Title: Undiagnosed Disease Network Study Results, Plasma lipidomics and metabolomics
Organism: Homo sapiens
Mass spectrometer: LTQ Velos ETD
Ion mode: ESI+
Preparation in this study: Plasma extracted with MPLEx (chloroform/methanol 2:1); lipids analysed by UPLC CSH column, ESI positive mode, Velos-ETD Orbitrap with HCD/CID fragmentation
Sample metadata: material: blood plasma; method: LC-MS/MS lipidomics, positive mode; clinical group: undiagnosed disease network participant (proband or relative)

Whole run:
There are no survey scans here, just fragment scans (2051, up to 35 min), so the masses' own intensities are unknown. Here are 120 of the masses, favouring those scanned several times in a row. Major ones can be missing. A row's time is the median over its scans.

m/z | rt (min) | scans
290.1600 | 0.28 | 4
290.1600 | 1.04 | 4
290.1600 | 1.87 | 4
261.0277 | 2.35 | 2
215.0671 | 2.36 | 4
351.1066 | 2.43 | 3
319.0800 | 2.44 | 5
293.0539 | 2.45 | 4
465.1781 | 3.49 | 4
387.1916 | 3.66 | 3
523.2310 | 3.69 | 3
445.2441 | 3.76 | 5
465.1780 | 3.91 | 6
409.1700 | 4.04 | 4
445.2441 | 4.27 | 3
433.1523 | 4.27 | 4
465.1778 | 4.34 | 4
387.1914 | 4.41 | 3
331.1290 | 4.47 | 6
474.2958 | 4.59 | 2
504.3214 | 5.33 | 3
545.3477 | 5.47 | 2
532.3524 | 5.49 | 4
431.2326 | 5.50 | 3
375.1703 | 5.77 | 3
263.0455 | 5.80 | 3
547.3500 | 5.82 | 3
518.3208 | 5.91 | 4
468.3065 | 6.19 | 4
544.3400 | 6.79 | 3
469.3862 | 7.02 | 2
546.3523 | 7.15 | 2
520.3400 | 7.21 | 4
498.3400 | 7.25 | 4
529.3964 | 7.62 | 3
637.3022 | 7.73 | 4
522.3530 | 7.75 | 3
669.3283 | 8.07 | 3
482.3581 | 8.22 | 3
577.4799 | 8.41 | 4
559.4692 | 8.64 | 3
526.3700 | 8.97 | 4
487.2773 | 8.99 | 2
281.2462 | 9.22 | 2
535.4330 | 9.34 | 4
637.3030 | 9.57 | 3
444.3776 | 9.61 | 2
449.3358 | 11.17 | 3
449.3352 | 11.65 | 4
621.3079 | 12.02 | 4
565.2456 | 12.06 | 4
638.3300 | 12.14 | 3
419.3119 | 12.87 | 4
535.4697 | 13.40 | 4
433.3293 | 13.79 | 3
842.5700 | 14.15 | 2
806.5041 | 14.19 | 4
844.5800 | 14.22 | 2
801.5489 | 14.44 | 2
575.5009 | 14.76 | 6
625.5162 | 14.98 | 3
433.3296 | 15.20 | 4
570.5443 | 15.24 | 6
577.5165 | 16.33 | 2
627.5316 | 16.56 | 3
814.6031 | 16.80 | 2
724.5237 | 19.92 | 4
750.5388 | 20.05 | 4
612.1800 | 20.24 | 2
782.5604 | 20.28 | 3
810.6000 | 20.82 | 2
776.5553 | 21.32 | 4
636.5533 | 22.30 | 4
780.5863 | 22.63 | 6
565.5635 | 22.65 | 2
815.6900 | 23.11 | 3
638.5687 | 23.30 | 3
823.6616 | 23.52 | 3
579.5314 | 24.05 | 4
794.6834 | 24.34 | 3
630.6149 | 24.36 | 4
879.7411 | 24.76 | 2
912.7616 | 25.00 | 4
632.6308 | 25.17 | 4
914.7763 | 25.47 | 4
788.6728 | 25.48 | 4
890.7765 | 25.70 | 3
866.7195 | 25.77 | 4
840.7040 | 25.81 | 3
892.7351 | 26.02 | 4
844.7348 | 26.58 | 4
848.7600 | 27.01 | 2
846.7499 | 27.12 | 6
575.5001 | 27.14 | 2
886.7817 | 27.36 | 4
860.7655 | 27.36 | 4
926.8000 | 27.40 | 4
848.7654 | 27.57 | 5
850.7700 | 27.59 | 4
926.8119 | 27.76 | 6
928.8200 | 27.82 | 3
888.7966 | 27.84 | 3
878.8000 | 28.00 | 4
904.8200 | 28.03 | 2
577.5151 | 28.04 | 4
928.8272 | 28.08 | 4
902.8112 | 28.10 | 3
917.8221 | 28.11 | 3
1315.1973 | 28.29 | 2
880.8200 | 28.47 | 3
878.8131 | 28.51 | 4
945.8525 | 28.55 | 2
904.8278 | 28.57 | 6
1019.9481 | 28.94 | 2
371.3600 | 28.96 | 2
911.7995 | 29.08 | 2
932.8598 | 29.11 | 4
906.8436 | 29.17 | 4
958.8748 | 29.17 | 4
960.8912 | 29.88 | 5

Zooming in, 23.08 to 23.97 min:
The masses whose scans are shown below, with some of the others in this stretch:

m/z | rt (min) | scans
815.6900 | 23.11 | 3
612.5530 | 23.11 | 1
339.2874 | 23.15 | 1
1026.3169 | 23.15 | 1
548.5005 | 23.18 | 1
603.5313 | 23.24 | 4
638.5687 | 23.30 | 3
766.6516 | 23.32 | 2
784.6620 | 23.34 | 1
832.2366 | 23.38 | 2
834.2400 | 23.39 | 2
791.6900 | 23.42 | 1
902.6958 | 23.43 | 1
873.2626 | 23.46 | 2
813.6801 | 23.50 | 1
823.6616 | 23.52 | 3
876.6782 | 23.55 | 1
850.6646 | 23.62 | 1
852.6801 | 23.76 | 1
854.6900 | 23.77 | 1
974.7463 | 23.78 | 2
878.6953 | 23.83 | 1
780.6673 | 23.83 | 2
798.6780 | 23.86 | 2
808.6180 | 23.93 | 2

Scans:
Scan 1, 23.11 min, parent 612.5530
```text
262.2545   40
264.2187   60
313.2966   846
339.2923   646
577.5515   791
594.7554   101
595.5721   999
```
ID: Reads as inorganic or metal-containing ion. (p = 0.80)

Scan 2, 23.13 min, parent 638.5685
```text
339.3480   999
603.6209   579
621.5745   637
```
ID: Best ion formula, uncertain: C39H76NO5+.

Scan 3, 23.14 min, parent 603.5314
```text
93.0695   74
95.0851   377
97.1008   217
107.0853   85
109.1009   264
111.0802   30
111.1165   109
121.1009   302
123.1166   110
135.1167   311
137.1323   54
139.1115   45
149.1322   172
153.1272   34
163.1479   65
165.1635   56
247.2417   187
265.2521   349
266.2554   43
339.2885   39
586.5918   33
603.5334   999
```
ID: Ion C39H71O4+, likely [M+H-H2O]+ of C39H72O5; structure open. (p = 0.96). Class: Glycerolipids.
Peak assignments: 603.5334 C39H71O4+ (precursor); 339.2885 C21H39O3+; 265.2521 C18H33O+; 247.2417 C18H31+; 165.1635 C12H21+; 163.1479 C12H19+; 153.1272 C10H17O+; 149.1322 C11H17+; 139.1115 C9H15O+; 137.1323 C10H17+; 135.1167 C10H15+; 123.1166 C9H15+; 121.1009 C9H13+; 111.1165 C8H15+; 111.0802 C7H11O+; 109.1009 C8H13+; 107.0853 C8H11+; 97.1008 C7H13+; 95.0851 C7H11+; 93.0695 C7H9+

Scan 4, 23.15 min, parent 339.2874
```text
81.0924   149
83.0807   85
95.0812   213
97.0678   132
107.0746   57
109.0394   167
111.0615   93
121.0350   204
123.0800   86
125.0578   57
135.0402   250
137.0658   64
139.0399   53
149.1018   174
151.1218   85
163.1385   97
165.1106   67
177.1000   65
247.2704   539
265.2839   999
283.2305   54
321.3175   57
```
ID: The ion is C21H39O3+. This scan alone may not settle the call. Some main peaks are unassigned, so the spectrum may be mixed.

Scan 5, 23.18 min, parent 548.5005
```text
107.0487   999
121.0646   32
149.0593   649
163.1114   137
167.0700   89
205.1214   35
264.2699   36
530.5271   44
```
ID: [M+NH4]+ of C35H62O3; probably Irganox 1076, CCCCCCCCCCCCCCCCCCOC(=O)CCc1cc(C(C)(C)C)c(O)c(C(C)(C)C)c1 or a near isomer. (p = 0.81). Class: Fatty Acyls.
Peak assignments: 167.0700 C9H11O3+; 163.1114 C11H15O+; 149.0593 C9H9O2+; 107.0487 C7H7O+

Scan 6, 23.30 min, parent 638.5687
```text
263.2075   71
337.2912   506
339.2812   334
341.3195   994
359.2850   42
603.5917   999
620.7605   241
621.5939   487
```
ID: Best ion formula, uncertain: C39H76NO5+. Some main peaks are unassigned, so the spectrum may be mixed.

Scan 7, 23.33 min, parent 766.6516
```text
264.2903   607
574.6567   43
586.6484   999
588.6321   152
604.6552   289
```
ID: The ion is C46H88NO7+. This scan alone may not settle the call.

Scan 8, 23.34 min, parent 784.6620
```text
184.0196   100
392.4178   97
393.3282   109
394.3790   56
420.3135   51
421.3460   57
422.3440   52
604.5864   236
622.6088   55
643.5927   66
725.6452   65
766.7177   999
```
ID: Best ion formula, uncertain: C46H90NO8+. Some main peaks are unassigned, so the spectrum may be mixed.

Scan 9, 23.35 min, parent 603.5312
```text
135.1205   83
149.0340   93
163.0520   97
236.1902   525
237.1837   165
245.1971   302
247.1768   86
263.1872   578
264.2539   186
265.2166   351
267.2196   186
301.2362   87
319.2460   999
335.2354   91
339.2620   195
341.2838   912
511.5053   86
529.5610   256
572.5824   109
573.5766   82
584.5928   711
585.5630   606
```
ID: Best ion formula, uncertain: C39H71O4+. Some main peaks are unassigned, so the spectrum may be mixed.

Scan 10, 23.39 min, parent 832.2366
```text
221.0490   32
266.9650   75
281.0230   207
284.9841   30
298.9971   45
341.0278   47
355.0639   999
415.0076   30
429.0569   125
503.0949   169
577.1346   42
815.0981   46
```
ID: Reads as siloxane background ion. This scan alone may not settle the call. (p = 0.93)

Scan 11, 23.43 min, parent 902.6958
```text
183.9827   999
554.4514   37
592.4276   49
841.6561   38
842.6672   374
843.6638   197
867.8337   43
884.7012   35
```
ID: Best ion formula, uncertain: C54H97NO7P+. This scan alone may not settle the call. Some main peaks are unassigned, so the spectrum may be mixed.

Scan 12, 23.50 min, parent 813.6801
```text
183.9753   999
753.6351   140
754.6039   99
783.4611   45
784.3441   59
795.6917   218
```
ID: Best ion formula, uncertain: C47H94N2O6P+. This scan alone may not settle the call.

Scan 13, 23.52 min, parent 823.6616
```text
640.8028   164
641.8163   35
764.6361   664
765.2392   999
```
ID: The ion is C46H93N2NaO6P+. This scan alone may not settle the call. Some main peaks are unassigned, so the spectrum may be mixed.

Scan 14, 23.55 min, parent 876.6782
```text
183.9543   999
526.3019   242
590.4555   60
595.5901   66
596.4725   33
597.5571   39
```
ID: Best ion formula, uncertain: C52H95NO7P+. This scan alone may not settle the call. (p = 0.69)

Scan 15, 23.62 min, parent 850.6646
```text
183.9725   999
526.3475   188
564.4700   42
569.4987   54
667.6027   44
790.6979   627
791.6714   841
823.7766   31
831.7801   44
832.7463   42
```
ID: The ion is C50H93NO7P+. This scan alone may not settle the call.

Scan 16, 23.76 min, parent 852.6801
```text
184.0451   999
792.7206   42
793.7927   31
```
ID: Best ion formula, uncertain: C50H95NO7P+. This scan alone may not settle the call.

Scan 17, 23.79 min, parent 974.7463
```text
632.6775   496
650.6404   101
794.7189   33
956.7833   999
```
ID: The ion is C54H104NO13+. This scan alone may not settle the call. Some main peaks are unassigned, so the spectrum may be mixed.

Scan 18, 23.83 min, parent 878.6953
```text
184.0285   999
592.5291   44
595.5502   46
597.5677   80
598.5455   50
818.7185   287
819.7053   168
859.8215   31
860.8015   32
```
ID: Best ion formula, uncertain: C52H97NO7P+. This scan alone may not settle the call. (p = 0.75).
Peak assignments: 592.5291 C37H70NO4+; 184.0285 C8H9O3P+•

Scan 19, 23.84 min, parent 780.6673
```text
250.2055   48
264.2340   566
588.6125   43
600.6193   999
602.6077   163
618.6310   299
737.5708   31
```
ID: Ion C47H90NO7+, likely [M+H-H2O]+ of C47H91NO8; structure open. (p = 0.92) Class: Sphingolipids. This scan alone may not settle the call.

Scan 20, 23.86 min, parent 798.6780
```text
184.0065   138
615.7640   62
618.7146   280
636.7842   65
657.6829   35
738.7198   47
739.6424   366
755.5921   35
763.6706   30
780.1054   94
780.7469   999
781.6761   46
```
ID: Best ion formula, uncertain: C47H92NO8+. This scan alone may not settle the call.

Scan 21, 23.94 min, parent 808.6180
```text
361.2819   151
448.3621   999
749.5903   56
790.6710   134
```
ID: The ion is C47H87NO7P+. This scan alone may not settle the call.

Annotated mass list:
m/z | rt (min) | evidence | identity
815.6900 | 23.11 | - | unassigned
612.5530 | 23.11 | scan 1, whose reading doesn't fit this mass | unassigned
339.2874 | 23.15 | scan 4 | probably C21H39O3+ (the spectrum may be mixed)
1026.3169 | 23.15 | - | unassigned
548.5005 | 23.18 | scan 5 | likely Irganox 1076 or an isomer, C35H62O3 [M+NH4]+, usually a lab contaminant
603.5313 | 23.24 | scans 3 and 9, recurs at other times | probably C39H72O5 [M+H-H2O]+ (perhaps background, or a peak's tail)
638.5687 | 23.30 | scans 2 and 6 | tentatively C39H76NO5+
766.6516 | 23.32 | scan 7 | probably C46H88NO7+
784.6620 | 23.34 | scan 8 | tentatively C46H90NO8+ (the spectrum may be mixed)
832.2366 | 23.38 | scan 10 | probably a siloxane background ion
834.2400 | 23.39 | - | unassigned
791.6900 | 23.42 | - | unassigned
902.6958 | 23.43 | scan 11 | tentatively C54H97NO7P+ (the spectrum may be mixed)
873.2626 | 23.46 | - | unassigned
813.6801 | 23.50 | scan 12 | tentatively C47H94N2O6P+
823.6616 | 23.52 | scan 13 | probably C46H93N2NaO6P+ (the spectrum may be mixed)
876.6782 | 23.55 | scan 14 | tentatively C52H95NO7P+
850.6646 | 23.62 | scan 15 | probably C50H93NO7P+
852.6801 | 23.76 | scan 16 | tentatively C50H95NO7P+
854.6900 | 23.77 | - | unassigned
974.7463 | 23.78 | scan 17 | probably C54H104NO13+ (the spectrum may be mixed)
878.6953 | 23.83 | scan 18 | tentatively C52H97NO7P+
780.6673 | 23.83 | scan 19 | probably C47H91NO8 [M+H-H2O]+
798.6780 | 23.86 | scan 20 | tentatively C47H92NO8+
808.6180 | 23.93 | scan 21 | probably C47H87NO7P+